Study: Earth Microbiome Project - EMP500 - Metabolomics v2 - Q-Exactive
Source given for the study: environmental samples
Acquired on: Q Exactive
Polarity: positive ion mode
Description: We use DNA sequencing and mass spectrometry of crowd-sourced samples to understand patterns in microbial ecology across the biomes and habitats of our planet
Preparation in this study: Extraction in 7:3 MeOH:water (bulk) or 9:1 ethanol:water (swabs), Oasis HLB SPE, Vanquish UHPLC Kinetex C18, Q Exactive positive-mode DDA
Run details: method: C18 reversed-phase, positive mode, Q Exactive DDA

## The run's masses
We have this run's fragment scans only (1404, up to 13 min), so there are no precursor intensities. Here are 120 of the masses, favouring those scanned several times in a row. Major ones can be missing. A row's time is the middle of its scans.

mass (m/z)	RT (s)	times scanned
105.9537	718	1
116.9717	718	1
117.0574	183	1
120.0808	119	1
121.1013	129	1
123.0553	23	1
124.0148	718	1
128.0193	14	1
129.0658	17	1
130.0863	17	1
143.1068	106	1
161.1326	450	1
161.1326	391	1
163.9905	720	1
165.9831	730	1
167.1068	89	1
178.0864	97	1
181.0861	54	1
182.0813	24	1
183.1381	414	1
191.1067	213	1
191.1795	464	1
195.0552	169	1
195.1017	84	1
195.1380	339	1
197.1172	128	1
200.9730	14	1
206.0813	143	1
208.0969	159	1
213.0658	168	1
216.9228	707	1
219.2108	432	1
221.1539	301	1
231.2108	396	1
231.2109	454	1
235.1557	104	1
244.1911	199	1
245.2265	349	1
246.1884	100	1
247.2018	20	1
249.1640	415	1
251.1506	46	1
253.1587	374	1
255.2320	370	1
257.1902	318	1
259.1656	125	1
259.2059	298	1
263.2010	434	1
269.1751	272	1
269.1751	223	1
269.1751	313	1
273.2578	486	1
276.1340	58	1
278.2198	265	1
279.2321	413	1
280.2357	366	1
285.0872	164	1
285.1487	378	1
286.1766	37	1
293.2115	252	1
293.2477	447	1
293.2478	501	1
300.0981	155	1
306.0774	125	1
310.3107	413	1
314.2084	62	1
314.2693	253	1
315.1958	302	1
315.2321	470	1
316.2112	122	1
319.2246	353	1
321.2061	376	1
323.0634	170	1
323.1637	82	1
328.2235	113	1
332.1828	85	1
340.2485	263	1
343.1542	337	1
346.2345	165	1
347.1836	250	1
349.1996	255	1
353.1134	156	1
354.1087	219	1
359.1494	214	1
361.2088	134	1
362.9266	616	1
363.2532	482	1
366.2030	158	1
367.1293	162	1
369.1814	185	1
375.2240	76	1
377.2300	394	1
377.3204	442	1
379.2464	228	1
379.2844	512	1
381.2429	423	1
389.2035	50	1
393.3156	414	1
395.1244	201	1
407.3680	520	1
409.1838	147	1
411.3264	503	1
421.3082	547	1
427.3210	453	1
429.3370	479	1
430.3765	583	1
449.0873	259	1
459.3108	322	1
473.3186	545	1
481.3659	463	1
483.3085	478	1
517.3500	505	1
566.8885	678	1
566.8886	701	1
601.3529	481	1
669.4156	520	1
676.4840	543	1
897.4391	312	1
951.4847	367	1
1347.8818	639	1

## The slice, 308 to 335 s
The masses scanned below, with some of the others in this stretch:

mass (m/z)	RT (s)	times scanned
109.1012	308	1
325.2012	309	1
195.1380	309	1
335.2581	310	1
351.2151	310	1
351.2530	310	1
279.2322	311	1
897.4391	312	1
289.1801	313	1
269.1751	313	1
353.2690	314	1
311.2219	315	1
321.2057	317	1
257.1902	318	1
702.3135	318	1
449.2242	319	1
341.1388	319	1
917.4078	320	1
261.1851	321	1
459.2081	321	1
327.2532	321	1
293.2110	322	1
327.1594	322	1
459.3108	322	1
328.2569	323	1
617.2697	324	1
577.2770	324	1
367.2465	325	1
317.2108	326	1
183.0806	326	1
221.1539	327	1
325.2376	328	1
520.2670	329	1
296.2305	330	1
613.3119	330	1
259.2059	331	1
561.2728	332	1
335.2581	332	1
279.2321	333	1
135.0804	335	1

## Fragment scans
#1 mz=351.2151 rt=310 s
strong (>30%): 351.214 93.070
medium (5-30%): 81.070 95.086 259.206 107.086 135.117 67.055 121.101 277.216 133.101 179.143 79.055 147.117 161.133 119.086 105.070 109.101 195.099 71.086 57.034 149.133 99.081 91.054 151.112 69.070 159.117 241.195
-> Ion formula probably C18H32NaO5+. This scan alone may not settle the call.
Peak formulas, by exact mass:
- 351.214 C18H32NaO5+ (precursor)
- 277.216 C18H29O2+
- 259.206 C18H27O+
- 195.099 C9H16NaO3+
- 179.143 C12H19O+
- 161.133 C12H17+
- 159.117 C12H15+
- 151.112 C10H15O+
- 149.133 C11H17+
- 147.117 C11H15+
- 135.117 C10H15+
- 119.086 C9H11+
- 109.101 C8H13+
- 107.086 C8H11+
- 105.070 C8H9+
- 99.081 C6H11O+
- 95.086 C7H11+
- 93.070 C7H9+
- 91.054 C7H7+
- 81.070 C6H9+
- 79.055 C6H7+
- 71.086 C5H11+
- 69.070 C5H9+
- 67.055 C5H7+
- 57.034 C3H5O+

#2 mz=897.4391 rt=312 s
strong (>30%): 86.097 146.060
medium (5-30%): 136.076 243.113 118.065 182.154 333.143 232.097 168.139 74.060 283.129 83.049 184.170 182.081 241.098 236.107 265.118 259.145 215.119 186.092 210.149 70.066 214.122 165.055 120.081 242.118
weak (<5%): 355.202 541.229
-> Low-mass fragments fit 168.139 C10H18NO+, 136.076 C8H10NO+, 120.081 C8H10N+, 118.065 C8H8N+, 86.097 C5H12N+, 83.049 C5H7O+, 74.060 C3H8NO+, 70.066 C4H8N+. Possible markers: 136.076 (tyrosine immonium).

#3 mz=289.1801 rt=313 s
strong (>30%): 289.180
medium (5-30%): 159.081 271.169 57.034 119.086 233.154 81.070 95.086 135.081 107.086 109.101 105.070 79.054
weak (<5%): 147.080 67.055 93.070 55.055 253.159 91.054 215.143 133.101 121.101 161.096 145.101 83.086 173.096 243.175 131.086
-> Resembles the [M+H-2H2O]+ spectrum of FA 18:2;O3 (m/z 293.2111); the precursor differs by -H4. That gives C18H25O3+. The link is tentative.
Peak formulas, by exact mass:
- 289.180 C18H25O3+ (precursor)
- 271.169 C18H23O2+ (loss of H2O)
- 253.159 C18H21O+ (loss of 2 H2O)
- 243.175 C17H23O+ (loss of CH2O2)
- 159.081 C11H11O+
- 147.080 C10H11O+
- 145.101 C11H13+
- 135.081 C9H11O+
- 131.086 C10H11+
- 119.086 C9H11+
- 109.101 C8H13+
- 107.086 C8H11+
- 105.070 C8H9+
- 95.086 C7H11+
- 93.070 C7H9+
- 91.054 C7H7+
- 83.086 C6H11+
- 81.070 C6H9+
- 79.054 C6H7+
- 67.055 C5H7+
- 55.055 C4H7+

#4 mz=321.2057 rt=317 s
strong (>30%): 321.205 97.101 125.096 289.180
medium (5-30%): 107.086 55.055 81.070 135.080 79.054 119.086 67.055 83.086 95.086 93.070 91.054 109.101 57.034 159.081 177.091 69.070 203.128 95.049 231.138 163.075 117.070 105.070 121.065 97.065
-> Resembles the [M+H-H2O]+ spectrum of FA 18:3;O2 (m/z 293.2111); the precursor differs by +CO. That gives C19H29O4+. The link is tentative.
Peak formulas, by exact mass:
- 321.205 C19H29O4+ (precursor)
- 177.091 C11H13O2+
- 163.075 C10H11O2+
- 159.081 C11H11O+
- 135.080 C9H11O+
- 125.096 C8H13O+
- 121.065 C8H9O+
- 119.086 C9H11+
- 117.070 C9H9+
- 109.101 C8H13+
- 107.086 C8H11+
- 105.070 C8H9+
- 97.101 C7H13+
- 97.065 C6H9O+
- 95.086 C7H11+
- 95.049 C6H7O+
- 93.070 C7H9+
- 91.054 C7H7+
- 83.086 C6H11+
- 81.070 C6H9+
- 79.054 C6H7+
- 69.070 C5H9+
- 67.055 C5H7+
- 57.034 C3H5O+
- 55.055 C4H7+

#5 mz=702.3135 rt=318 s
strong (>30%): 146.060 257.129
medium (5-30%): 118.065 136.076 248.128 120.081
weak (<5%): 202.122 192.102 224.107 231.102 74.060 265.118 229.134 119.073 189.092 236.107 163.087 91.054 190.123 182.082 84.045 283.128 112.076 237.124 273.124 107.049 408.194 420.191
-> Low-mass fragments fit 136.076 C8H10NO+, 120.081 C8H10N+, 118.065 C8H8N+.

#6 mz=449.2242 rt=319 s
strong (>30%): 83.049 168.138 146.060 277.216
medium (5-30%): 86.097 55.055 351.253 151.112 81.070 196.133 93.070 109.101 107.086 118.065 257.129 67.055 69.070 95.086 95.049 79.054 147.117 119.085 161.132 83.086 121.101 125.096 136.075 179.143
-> Low-mass fragments fit 168.138 C10H18NO+, 161.132 C12H17+, 151.112 C10H15O+, 147.117 C11H15+, 136.075 C8H10NO+, 119.085 C9H11+, 118.065 C8H8N+, 109.101 C8H13+, 107.086 C8H11+, 95.086 C7H11+, 95.049 C6H7O+, 93.070 C7H9+, 86.097 C5H12N+, 83.086 C6H11+, 83.049 C5H7O+, 81.070 C6H9+, 79.054 C6H7+, 69.070 C5H9+, 67.055 C5H7+. Possible markers: 86.097 (leucine or isoleucine immonium). Formula candidates: C18H33N4O9+, score 0.11.

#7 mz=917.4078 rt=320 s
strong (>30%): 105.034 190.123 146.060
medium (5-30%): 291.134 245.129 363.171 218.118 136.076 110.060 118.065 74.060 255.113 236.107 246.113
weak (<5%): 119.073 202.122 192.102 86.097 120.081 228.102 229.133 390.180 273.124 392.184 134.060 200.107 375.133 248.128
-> Low-mass fragments fit 136.076 C8H10NO+, 118.065 C8H8N+, 110.060 C6H8NO+, 74.060 C3H8NO+.

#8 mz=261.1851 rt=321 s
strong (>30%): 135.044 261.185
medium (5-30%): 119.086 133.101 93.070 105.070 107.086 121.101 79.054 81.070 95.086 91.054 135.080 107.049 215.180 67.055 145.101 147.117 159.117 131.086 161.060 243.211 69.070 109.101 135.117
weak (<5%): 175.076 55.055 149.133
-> The ion is C17H25O2+.
Peak formulas, by exact mass:
- 261.185 C17H25O2+ (precursor)
- 215.180 C16H23+ (loss of CH2O2)
- 175.076 C11H11O2+ (loss of C6H14)
- 161.060 C10H9O2+
- 159.117 C12H15+
- 149.133 C11H17+
- 147.117 C11H15+
- 145.101 C11H13+
- 135.117 C10H15+
- 135.080 C9H11O+
- 135.044 C8H7O2+
- 131.086 C10H11+
- 119.086 C9H11+
- 109.101 C8H13+
- 107.086 C8H11+
- 107.049 C7H7O+
- 105.070 C8H9+
- 95.086 C7H11+
- 93.070 C7H9+
- 91.054 C7H7+
- 81.070 C6H9+
- 79.054 C6H7+
- 69.070 C5H9+
- 67.055 C5H7+
- 55.055 C4H7+

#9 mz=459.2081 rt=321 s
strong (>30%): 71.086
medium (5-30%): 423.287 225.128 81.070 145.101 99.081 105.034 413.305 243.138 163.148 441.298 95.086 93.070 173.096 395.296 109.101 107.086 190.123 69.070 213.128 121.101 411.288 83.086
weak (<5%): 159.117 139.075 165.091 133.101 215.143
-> Low-mass fragments fit 163.148 C12H19+, 145.101 C11H13+, 109.101 C8H13+, 107.086 C8H11+, 99.081 C6H11O+, 95.086 C7H11+, 93.070 C7H9+, 83.086 C6H11+, 81.070 C6H9+, 71.086 C5H11+, 69.070 C5H9+. Formula candidates: C18H35O13+, score 0.44.

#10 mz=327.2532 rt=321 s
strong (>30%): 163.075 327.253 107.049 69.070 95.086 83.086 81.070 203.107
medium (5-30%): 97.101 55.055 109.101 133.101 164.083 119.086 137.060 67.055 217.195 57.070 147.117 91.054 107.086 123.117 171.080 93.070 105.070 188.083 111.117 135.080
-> Ion formula probably C19H35O4+. Another ion of the same compound would help confirm this.
Peak formulas, by exact mass:
- 327.253 C19H35O4+ (precursor)
- 217.195 C16H25+
- 164.083 C10H12O2+•
- 163.075 C10H11O2+
- 147.117 C11H15+
- 137.060 C8H9O2+
- 135.080 C9H11O+
- 123.117 C9H15+
- 119.086 C9H11+
- 111.117 C8H15+
- 109.101 C8H13+
- 107.086 C8H11+
- 107.049 C7H7O+
- 105.070 C8H9+
- 97.101 C7H13+
- 95.086 C7H11+
- 93.070 C7H9+
- 91.054 C7H7+
- 83.086 C6H11+
- 81.070 C6H9+
- 69.070 C5H9+
- 67.055 C5H7+
- 57.070 C4H9+
- 55.055 C4H7+

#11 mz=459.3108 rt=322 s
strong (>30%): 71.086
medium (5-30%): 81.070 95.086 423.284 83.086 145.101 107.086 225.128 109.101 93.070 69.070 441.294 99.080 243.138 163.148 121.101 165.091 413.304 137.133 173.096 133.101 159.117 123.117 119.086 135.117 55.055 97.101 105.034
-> The ion is C28H43O5+.
Peak formulas, by exact mass:
- 413.304 C27H41O3+ (loss of CH2O2)
- 243.138 C16H19O2+
- 225.128 C16H17O+
- 173.096 C12H13O+
- 165.091 C10H13O2+
- 163.148 C12H19+
- 159.117 C12H15+
- 145.101 C11H13+
- 137.133 C10H17+
- 135.117 C10H15+
- 123.117 C9H15+
- 119.086 C9H11+
- 109.101 C8H13+
- 107.086 C8H11+
- 105.034 C7H5O+
- 99.080 C6H11O+
- 97.101 C7H13+
- 95.086 C7H11+
- 93.070 C7H9+
- 83.086 C6H11+
- 81.070 C6H9+
- 71.086 C5H11+
- 69.070 C5H9+
- 55.055 C4H7+

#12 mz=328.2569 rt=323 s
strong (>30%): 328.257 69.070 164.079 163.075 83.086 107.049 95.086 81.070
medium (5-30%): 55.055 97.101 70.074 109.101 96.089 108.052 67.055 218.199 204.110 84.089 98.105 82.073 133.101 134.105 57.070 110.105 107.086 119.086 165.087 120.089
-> Low-mass fragments fit 119.086 C9H11+, 109.101 C8H13+, 107.086 C8H11+, 107.049 C7H7O+, 97.101 C7H13+, 95.086 C7H11+, 83.086 C6H11+, 81.070 C6H9+, 69.070 C5H9+, 67.055 C5H7+.

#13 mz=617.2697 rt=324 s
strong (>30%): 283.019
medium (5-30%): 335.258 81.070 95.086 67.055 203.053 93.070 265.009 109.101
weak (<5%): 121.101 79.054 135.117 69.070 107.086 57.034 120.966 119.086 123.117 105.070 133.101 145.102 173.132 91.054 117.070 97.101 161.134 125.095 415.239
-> A weak lead: LPI 18:3, C27H47O12P, [M+Na]+.
Peak formulas, by exact mass:
- 335.258 C21H35O3+
- 283.019 C6H13NaO9P+
- 265.009 C6H11NaO8P+
- 203.053 C6H12NaO6+
- 109.101 C8H13+
- 95.086 C7H11+
- 93.070 C7H9+
- 81.070 C6H9+
- 67.055 C5H7+

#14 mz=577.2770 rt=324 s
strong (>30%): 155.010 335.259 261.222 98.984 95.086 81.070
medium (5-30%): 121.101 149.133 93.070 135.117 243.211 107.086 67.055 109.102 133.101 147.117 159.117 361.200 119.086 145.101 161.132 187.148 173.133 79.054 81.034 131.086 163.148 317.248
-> Ion formula probably C27H46O11P+.
Peak formulas, by exact mass:
- 361.200 C14H34O8P+
- 335.259 C21H35O3+
- 317.248 C21H33O2+
- 261.222 C18H29O+
- 243.211 C18H27+
- 187.148 C14H19+
- 173.133 C13H17+
- 163.148 C12H19+
- 161.132 C12H17+
- 159.117 C12H15+
- 155.010 C3H8O5P+
- 149.133 C11H17+
- 147.117 C11H15+
- 145.101 C11H13+
- 135.117 C10H15+
- 131.086 C10H11+
- 119.086 C9H11+
- 109.102 C8H13+
- 107.086 C8H11+
- 98.984 H4O4P+
- 95.086 C7H11+
- 93.070 C7H9+
- 81.070 C6H9+
- 81.034 C5H5O+
- 79.054 C6H7+
- 67.055 C5H7+

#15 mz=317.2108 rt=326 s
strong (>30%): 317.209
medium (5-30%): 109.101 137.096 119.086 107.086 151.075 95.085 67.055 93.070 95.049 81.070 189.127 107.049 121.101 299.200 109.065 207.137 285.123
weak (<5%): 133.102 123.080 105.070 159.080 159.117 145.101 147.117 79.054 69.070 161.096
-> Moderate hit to 7-ethenyl-1,4a,7-trimethyl-6-oxo-2,3,4,8,8a,9,10,10a-octahydrophenanthrene-1-carboxylic acid, C=CC1(C)CC2CCC3C(C)(C(=O)O)CCCC3(C)C2=CC1=O; C20H28O3 as [M+H]+. The formula is firmer than the structure. Compound class: Lipids and lipid-like molecules / Prenol lipids.
Peak formulas, by exact mass:
- 317.209 C20H29O3+ (precursor)
- 159.117 C12H15+
- 147.117 C11H15+
- 145.101 C11H13+
- 123.080 C8H11O+
- 119.086 C9H11+
- 109.101 C8H13+
- 109.065 C7H9O+
- 107.086 C8H11+
- 107.049 C7H7O+
- 105.070 C8H9+
- 95.085 C7H11+
- 95.049 C6H7O+
- 93.070 C7H9+
- 81.070 C6H9+
- 79.054 C6H7+
- 69.070 C5H9+
- 67.055 C5H7+

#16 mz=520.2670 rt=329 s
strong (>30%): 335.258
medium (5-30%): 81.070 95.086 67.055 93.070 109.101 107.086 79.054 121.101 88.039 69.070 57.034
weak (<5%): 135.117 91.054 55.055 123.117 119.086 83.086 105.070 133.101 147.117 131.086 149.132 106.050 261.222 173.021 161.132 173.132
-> The ion is C24H43NO9P+. Class: Glycerophospholipids.
Peak formulas, by exact mass:
- 335.258 C21H35O3+
- 135.117 C10H15+
- 109.101 C8H13+
- 107.086 C8H11+
- 95.086 C7H11+
- 93.070 C7H9+
- 91.054 C7H7+
- 88.039 C3H6NO2+
- 81.070 C6H9+
- 79.054 C6H7+
- 69.070 C5H9+
- 67.055 C5H7+
- 57.034 C3H5O+

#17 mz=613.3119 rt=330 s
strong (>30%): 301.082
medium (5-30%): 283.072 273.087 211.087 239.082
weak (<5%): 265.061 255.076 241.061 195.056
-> Formula candidates: C33H45N2O9+, score 0.25.

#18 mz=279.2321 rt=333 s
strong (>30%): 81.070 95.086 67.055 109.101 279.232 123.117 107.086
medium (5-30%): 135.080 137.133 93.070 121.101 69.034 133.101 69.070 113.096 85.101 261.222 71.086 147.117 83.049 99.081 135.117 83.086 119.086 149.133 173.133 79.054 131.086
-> The ion is C18H31O2+. Class: Fatty Acyls.
Peak formulas, by exact mass:
- 279.232 C18H31O2+ (precursor)
- 261.222 C18H29O+ (loss of H2O)
- 149.133 C11H17+
- 147.117 C11H15+
- 137.133 C10H17+
- 135.117 C10H15+
- 135.080 C9H11O+
- 131.086 C10H11+
- 123.117 C9H15+
- 119.086 C9H11+
- 113.096 C7H13O+
- 109.101 C8H13+
- 107.086 C8H11+
- 99.081 C6H11O+
- 95.086 C7H11+
- 93.070 C7H9+
- 85.101 C6H13+
- 83.086 C6H11+
- 83.049 C5H7O+
- 81.070 C6H9+
- 79.054 C6H7+
- 71.086 C5H11+
- 69.070 C5H9+
- 69.034 C4H5O+
- 67.055 C5H7+

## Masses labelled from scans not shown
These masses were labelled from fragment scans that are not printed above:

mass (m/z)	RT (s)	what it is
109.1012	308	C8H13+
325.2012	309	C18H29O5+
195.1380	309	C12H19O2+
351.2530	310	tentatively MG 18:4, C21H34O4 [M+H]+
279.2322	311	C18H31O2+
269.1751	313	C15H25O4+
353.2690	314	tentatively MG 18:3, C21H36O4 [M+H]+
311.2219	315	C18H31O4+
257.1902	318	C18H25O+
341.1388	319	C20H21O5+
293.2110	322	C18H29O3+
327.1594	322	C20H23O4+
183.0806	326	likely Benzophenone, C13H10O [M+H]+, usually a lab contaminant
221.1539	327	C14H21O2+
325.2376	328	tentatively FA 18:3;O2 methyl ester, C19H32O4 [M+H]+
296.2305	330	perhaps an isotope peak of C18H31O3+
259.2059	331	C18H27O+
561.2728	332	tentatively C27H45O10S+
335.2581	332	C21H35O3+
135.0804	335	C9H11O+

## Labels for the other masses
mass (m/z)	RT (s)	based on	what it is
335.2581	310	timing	probably [M+H-H2O]+ of the molecule that gives 353.2690 (tentatively MG 18:3)
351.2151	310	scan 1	tentatively C18H32NaO5+
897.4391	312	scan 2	unknown
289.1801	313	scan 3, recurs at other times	C18H25O3+ (perhaps background, or a peak's tail)
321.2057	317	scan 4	C19H29O4+
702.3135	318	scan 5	unknown
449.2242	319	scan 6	unknown
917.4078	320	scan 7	unknown
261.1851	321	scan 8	C17H25O2+
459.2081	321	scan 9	unknown
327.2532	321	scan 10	tentatively C19H35O4+
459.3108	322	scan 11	C28H43O5+
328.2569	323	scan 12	unknown
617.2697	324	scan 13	tentatively LPI 18:3, C27H47O12P [M+Na]+
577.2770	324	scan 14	tentatively C27H46O11P+
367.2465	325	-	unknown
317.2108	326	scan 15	tentatively 7-ethenyl-1,4a,7-trimethyl-6-oxo-2,3,4,8,8a,9,10,10a-octahydrophenanthrene-1-carboxylic acid or an isomer, C20H28O3 [M+H]+
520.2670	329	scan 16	C24H43NO9P+
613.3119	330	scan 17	unknown
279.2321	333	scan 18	C18H31O2+

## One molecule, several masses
- At 314 s, 2 masses probably come from one molecule, tentatively MG 18:3 (C21H36O4): 353.2690 [M+H]+ and 335.2581 [M+H-H2O]+.